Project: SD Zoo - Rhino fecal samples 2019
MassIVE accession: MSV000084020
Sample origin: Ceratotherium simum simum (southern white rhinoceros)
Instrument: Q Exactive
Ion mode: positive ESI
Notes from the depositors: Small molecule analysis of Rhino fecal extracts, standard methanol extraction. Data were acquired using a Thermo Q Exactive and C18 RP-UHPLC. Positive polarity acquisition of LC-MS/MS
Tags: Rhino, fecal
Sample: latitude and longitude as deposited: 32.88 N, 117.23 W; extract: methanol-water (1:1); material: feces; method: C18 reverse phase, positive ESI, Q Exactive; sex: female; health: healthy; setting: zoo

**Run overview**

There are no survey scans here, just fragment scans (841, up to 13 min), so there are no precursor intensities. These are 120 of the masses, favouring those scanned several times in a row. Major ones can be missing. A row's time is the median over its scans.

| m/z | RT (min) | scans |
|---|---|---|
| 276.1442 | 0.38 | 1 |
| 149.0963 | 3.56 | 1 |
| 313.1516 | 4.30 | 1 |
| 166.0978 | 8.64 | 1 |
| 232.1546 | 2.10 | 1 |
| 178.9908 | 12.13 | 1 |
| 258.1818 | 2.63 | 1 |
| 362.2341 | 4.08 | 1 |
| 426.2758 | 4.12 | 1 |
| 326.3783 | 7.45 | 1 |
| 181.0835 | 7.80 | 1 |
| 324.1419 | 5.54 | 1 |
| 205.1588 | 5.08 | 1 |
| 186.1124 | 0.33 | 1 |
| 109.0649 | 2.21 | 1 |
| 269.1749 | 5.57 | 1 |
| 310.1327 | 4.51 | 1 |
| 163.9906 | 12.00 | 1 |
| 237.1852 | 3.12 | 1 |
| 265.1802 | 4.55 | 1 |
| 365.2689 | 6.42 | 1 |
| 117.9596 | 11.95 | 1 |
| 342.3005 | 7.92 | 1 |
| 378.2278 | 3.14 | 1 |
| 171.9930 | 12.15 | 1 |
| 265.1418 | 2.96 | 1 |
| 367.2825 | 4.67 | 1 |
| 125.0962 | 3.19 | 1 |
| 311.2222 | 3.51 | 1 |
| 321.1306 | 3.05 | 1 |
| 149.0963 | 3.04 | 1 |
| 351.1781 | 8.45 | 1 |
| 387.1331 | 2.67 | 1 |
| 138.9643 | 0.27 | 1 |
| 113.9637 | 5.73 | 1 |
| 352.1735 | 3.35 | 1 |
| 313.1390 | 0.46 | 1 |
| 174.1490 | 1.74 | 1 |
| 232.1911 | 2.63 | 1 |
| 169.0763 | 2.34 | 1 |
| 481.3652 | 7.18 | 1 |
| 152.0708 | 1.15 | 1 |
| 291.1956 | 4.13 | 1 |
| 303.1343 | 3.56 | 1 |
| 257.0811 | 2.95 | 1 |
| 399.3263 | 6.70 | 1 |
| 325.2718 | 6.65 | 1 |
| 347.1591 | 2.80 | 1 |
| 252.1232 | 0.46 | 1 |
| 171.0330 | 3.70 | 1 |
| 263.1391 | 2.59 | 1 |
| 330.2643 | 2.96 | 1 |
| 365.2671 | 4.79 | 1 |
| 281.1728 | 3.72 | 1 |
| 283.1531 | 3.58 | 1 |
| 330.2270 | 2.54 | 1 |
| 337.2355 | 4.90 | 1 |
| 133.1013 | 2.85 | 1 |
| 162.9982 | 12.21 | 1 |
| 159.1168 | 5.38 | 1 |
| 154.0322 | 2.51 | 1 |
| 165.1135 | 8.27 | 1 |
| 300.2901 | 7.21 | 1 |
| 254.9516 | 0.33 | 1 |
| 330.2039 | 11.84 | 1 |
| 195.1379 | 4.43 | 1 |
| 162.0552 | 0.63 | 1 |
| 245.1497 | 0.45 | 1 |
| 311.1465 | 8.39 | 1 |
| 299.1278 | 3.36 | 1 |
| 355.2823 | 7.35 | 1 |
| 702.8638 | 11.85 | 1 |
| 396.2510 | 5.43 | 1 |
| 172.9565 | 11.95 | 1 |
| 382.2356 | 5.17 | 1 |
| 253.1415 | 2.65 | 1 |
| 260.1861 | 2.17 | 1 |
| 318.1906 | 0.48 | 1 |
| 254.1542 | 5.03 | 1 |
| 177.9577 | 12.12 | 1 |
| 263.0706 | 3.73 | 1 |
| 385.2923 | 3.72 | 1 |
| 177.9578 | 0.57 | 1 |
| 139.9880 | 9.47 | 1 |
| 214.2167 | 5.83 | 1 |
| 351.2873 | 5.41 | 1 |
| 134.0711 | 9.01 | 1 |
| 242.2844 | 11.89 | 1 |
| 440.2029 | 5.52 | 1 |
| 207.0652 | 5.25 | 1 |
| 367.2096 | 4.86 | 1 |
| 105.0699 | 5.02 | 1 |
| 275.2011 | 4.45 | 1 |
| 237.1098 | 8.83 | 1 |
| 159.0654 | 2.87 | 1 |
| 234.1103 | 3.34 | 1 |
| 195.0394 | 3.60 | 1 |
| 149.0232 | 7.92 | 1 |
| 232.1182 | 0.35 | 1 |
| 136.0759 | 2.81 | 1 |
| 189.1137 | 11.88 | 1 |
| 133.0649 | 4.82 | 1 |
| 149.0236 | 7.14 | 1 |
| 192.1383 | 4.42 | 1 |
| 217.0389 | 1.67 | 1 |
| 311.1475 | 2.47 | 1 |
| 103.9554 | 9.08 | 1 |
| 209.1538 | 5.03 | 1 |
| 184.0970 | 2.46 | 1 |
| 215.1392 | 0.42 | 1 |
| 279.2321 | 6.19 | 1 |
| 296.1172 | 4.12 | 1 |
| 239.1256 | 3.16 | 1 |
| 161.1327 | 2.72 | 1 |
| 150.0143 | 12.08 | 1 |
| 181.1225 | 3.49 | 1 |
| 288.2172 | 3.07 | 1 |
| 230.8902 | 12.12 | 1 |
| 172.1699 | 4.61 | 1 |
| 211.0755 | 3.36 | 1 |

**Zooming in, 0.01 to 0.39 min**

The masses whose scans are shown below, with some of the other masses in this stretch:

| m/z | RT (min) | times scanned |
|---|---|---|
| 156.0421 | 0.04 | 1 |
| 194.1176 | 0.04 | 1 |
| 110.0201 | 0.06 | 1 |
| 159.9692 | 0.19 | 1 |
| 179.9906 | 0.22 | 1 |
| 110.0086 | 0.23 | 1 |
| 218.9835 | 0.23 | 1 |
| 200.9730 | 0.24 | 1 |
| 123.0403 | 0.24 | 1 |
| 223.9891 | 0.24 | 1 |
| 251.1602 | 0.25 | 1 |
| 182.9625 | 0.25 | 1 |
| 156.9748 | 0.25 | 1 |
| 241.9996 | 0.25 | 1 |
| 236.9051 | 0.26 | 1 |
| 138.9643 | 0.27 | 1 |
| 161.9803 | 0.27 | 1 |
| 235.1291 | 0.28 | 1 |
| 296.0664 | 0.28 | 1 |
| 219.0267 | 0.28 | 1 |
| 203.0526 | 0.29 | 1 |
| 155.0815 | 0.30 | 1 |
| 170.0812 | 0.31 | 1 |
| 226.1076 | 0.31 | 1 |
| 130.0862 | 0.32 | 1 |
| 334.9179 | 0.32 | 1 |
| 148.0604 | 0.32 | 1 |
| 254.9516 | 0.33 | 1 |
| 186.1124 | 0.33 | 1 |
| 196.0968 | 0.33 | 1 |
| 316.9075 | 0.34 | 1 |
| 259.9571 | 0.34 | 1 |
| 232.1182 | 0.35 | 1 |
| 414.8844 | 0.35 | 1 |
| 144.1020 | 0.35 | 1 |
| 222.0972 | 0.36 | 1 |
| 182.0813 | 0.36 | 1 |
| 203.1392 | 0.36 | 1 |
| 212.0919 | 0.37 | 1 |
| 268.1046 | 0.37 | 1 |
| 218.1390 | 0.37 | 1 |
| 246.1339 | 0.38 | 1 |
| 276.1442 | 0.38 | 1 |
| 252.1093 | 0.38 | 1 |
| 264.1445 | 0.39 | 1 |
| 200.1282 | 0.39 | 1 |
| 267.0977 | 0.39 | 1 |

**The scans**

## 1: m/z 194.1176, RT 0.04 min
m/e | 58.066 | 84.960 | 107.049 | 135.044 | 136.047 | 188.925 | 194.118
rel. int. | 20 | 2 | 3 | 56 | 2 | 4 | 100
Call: [M]+ of C11H16NO2; best candidate, uncertain: (4-carboxyphenyl)methyl-trimethylazanium, C[N+](C)(C)Cc1ccc(C(=O)O)cc1. Confidence 0.57.
Assigned peaks: 194.118 = precursor; 135.044 = C8H7O2+ (C3H9N lost); 107.049 = C7H7O+ (C4H9NO lost); 58.066 = C3H8N+
Candidates for C11H16NO2 [M]+, with the chance of each: (4-carboxyphenyl)methyl-trimethylazanium, C[N+](C)(C)Cc1ccc(C(=O)O)cc1 (0.57); (3-carboxyphenyl)methyl-trimethylazanium, C[N+](C)(C)Cc1cccc(C(=O)O)c1 (0.06); something else (0.37)

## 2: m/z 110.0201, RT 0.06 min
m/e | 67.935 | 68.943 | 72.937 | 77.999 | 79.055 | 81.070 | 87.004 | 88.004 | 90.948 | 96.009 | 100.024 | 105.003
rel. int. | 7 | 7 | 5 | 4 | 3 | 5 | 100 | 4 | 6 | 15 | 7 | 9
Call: Likely inorganic or metal-containing ion. Confidence 0.92.

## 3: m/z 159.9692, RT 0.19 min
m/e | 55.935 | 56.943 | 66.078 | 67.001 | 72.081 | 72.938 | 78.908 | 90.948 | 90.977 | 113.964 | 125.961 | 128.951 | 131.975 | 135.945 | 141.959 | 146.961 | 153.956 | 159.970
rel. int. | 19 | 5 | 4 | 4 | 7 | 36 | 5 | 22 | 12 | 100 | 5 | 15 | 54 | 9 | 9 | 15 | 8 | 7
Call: Likely inorganic or metal-containing ion. Confidence 0.80.

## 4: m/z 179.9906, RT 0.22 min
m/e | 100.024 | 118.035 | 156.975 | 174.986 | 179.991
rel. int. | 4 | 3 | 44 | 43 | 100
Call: Likely inorganic or metal-containing ion. Confidence 0.80.

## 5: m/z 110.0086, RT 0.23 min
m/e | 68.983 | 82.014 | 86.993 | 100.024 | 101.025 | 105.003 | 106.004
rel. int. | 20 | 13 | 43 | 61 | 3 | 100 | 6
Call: Likely magnesium adduct ion: MgC3H4NO2+. Confidence 0.96.

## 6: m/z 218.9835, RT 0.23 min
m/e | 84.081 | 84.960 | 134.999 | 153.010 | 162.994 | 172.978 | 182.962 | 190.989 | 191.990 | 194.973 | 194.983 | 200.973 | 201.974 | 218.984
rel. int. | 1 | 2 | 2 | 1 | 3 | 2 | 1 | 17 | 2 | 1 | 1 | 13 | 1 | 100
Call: Tentative composition C7H4N2NaO3S+. This spectrum alone may not be enough to confirm it. Confidence 0.69.
Assigned peaks: 218.984 = precursor; 190.989 = C6H4N2NaO2S+ (CO lost); 162.994 = C5H4N2NaOS+ (C2O2 lost); 134.999 = C4H4N2NaS+ (C3O3 lost)

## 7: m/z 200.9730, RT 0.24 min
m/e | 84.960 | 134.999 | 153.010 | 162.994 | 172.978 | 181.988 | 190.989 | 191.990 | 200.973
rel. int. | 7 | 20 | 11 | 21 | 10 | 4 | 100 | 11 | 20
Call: Likely calcium adduct ion: CaC8H3NO3+. Confidence 0.93.

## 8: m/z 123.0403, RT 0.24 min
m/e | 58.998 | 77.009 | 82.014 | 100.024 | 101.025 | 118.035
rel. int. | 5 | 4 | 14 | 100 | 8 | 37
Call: Likely magnesium adduct ion: MgC4H7N2O+. Confidence 0.89.

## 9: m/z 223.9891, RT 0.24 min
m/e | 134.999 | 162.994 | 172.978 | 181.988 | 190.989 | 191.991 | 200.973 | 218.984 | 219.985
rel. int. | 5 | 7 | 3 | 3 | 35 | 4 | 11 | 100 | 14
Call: Likely metal adduct ion. Confidence 0.58.

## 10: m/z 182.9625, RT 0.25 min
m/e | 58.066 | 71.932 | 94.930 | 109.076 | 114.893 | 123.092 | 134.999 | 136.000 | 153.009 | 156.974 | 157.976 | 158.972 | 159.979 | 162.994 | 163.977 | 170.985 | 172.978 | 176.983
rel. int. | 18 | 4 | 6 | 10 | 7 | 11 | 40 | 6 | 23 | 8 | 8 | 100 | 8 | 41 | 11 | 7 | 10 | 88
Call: Unassigned.

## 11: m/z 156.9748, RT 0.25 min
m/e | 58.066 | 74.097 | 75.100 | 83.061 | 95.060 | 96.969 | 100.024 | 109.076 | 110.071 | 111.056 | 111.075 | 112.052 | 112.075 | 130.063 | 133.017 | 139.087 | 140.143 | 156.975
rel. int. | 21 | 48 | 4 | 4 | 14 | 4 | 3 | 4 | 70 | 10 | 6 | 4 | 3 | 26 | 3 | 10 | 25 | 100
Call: Unassigned.

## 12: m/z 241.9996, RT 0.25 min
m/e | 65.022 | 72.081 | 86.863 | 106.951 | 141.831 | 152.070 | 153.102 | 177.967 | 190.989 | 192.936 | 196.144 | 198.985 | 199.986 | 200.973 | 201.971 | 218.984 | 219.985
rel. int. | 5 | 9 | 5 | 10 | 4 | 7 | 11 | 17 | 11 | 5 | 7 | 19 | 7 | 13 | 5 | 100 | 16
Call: Likely inorganic or metal-containing ion. Confidence 0.80.

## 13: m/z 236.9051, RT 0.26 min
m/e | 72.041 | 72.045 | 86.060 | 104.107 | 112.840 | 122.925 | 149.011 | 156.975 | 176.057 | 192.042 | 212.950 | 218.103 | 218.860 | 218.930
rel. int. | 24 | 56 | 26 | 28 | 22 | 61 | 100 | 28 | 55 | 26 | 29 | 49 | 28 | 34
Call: Not annotated.

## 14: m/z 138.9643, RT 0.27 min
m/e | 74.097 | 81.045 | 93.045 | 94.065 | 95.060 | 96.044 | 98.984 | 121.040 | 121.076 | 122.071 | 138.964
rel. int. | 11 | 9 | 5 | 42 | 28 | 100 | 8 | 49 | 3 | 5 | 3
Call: No confident match or formula.

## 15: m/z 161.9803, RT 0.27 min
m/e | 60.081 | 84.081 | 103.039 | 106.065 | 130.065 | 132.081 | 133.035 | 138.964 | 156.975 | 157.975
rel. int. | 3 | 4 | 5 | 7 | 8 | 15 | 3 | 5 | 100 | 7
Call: Unassigned.

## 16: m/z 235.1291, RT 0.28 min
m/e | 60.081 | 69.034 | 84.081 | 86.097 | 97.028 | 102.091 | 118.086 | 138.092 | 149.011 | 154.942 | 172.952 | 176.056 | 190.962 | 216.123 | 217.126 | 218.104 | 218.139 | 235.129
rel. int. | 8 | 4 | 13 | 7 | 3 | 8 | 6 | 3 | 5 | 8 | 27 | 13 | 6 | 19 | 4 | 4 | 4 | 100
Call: Tentative composition C9H19N2O5+. This ion alone may not settle the call.

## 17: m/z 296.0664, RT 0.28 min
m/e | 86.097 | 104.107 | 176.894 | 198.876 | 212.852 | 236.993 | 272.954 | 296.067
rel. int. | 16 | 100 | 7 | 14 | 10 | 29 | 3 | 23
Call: Glycero-3-phosphocholine, C[N+](C)(C)CCOP(=O)([O-])OCC(O)CO; C8H20NO6P, [M+K]+. No standard was run. Confidence 0.91. Likely class: Glycerophospholipids.
Assigned peaks: 296.067 = precursor; 236.993 = C5H11KO6P+ (piece *CCOP(=O)([O-])OCC(O)CO); 104.107 = C5H14NO+ choline; 86.097 = C5H12N+
Candidates for C8H20NO6P [M+K]+, with the chance of each: Glycero-3-phosphocholine, C[N+](C)(C)CCOP(=O)([O-])OCC(O)CO (0.91); something else (0.09)

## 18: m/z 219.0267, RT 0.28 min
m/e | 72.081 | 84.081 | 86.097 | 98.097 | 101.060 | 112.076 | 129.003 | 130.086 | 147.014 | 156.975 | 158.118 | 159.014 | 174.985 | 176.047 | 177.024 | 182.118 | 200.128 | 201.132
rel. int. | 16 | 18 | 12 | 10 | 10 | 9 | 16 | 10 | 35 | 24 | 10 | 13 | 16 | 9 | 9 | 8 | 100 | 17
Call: No confident match or formula.

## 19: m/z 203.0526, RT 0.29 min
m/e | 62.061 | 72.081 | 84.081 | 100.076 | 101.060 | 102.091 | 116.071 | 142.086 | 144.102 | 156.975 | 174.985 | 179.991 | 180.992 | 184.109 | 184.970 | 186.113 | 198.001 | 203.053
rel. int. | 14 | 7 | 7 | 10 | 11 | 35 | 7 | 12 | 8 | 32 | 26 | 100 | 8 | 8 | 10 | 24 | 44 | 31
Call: Tentative composition C6H12NaO6+. A better scan would help confirm this. Much of the strong signal is not assigned to this ion.

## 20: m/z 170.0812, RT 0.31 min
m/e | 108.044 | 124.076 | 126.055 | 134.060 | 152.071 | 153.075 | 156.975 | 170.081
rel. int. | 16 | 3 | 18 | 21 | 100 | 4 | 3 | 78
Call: Likely pyridoxine, Cc1ncc(CO)c(CO)c1O (C8H11NO3, [M+H]+). Confidence 0.80. Likely class: Pyridines and derivatives.
Assigned peaks: 170.081 = precursor; 152.071 = C8H10NO2+ (H2O lost); 134.060 = C8H8NO+ (2 H2O lost); 126.055 = C6H8NO2+ (C2H4O lost); 108.044 = C6H6NO+ (C2H6O2 lost)
Candidates for C8H11NO3 [M+H]+, with the chance of each: pyridoxine, Cc1ncc(CO)c(CO)c1O (0.80); something else (0.20)

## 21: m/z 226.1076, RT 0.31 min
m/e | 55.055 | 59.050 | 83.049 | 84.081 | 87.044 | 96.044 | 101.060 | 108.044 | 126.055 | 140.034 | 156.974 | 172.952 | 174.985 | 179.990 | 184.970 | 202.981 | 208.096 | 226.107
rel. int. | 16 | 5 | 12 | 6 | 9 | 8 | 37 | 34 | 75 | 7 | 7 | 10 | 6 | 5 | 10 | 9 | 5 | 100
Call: Likely formula C11H15NO4 ([M+H]+, ion C11H16NO4+). Confidence 0.81.
Assigned peaks: 226.107 = precursor; 208.096 = C11H14NO3+ (H2O lost); 140.034 = C6H6NO3+ (C5H10O lost); 126.055 = C6H8NO2+; 108.044 = C6H6NO+; 101.060 = C5H9O2+; 96.044 = C5H6NO+; 87.044 = C4H7O2+; 84.081 = C5H10N+; 83.049 = C5H7O+; 59.050 = C3H7O+; 55.055 = C4H7+

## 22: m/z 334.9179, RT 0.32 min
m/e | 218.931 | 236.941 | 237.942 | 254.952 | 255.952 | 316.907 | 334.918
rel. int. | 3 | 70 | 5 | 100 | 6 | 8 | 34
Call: Likely inorganic or metal-containing ion. Confidence 0.80.

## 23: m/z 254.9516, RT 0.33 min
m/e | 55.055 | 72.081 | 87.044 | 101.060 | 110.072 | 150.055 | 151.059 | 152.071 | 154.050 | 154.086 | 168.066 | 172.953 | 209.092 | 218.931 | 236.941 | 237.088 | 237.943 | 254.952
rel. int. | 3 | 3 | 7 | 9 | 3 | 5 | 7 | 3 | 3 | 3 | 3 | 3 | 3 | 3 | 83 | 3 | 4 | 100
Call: Likely inorganic or metal-containing ion. A better scan would help confirm this. Confidence 0.78.

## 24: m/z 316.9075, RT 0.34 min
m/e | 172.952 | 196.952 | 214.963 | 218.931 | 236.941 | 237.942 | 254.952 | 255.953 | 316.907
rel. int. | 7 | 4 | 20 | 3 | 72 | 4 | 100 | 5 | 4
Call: Likely inorganic or metal-containing ion. Confidence 0.80.

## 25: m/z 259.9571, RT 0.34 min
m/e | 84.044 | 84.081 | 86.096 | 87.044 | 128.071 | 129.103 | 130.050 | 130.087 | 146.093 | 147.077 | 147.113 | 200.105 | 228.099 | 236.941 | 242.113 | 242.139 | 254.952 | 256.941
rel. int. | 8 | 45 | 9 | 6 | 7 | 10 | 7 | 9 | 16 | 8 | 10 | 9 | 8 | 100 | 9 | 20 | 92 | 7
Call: Not annotated.

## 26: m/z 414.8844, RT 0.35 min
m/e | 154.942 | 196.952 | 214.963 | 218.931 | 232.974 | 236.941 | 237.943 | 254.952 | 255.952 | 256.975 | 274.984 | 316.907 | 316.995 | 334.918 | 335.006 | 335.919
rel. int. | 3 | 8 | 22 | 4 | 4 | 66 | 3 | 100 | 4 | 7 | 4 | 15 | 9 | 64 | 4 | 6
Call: Likely inorganic or metal-containing ion. Confidence 0.80.

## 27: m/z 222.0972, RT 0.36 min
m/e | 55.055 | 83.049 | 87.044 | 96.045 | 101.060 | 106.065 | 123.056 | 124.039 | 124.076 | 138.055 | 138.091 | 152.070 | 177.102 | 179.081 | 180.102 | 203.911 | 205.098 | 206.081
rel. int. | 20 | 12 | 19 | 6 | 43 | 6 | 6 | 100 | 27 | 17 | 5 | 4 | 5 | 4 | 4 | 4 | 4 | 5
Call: Tentative composition C8H16NO6+. Confidence 0.70.
Assigned peaks: 138.055 = C7H8NO2+; 124.076 = C7H10NO+; 124.039 = C6H6NO2+; 106.065 = C7H8N+; 101.060 = C5H9O2+; 96.045 = C5H6NO+; 87.044 = C4H7O2+; 83.049 = C5H7O+; 55.055 = C4H7+

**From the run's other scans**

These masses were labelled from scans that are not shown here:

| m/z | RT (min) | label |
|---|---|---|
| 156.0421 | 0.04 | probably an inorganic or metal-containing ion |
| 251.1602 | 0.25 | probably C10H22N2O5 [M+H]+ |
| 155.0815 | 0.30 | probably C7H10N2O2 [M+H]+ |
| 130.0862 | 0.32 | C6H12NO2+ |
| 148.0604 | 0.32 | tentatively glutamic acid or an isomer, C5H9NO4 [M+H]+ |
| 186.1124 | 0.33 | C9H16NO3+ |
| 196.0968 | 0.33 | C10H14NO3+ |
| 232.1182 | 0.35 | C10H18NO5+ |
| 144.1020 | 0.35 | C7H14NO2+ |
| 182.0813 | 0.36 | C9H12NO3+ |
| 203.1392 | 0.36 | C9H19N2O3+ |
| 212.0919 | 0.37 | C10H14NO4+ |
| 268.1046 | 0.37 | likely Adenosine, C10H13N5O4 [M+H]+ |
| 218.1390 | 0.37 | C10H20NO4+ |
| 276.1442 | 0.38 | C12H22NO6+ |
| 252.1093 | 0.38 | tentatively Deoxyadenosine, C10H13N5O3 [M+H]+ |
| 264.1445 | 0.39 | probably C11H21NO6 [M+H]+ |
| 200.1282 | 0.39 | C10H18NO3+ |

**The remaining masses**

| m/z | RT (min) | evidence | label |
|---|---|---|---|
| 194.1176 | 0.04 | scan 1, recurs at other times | tentatively (4-carboxyphenyl)methyl-trimethylazanium, C11H16NO2 [M]+, usually a lab contaminant (perhaps background, or a peak's tail) |
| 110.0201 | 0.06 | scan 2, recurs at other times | probably an inorganic or metal-containing ion (perhaps background, or a peak's tail) |
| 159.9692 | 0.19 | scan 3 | probably an inorganic or metal-containing ion |
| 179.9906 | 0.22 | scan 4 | probably an inorganic or metal-containing ion |
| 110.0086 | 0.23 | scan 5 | probably a magnesium adduct ion |
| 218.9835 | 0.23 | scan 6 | tentatively C7H4N2NaO3S+ |
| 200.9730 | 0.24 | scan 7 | probably a calcium adduct ion |
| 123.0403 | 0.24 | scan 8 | probably a magnesium adduct ion |
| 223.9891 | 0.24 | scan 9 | probably a metal adduct ion |
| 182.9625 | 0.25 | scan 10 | not assigned |
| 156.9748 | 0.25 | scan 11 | not assigned |
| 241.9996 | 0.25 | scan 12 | probably an inorganic or metal-containing ion |
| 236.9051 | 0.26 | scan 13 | not assigned |
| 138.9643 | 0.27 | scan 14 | not assigned |
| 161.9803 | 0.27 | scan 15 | not assigned |
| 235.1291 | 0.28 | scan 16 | tentatively C9H19N2O5+ |
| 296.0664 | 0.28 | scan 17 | Glycero-3-phosphocholine, C8H20NO6P [M+K]+ |
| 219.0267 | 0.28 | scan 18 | not assigned |
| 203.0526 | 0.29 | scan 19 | tentatively C6H12NaO6+ (the spectrum may be mixed) |
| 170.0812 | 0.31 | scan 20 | likely pyridoxine, C8H11NO3 [M+H]+ |
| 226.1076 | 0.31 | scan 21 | probably C11H15NO4 [M+H]+ |
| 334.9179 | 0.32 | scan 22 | probably an inorganic or metal-containing ion |
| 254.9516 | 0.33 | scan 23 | probably an inorganic or metal-containing ion |
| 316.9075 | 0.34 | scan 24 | probably an inorganic or metal-containing ion |
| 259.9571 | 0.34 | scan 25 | not assigned |
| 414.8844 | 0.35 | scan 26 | probably an inorganic or metal-containing ion |
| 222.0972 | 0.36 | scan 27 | tentatively C8H16NO6+ |
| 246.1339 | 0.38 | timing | probably [M+H-H2O]+ of the molecule that gives 264.1445 (C11H21NO6) |
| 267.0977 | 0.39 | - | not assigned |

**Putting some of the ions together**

- At 0.39 min, 2 masses probably come from one molecule, C11H21NO6: 264.1445 [M+H]+ and 246.1339 [M+H-H2O]+.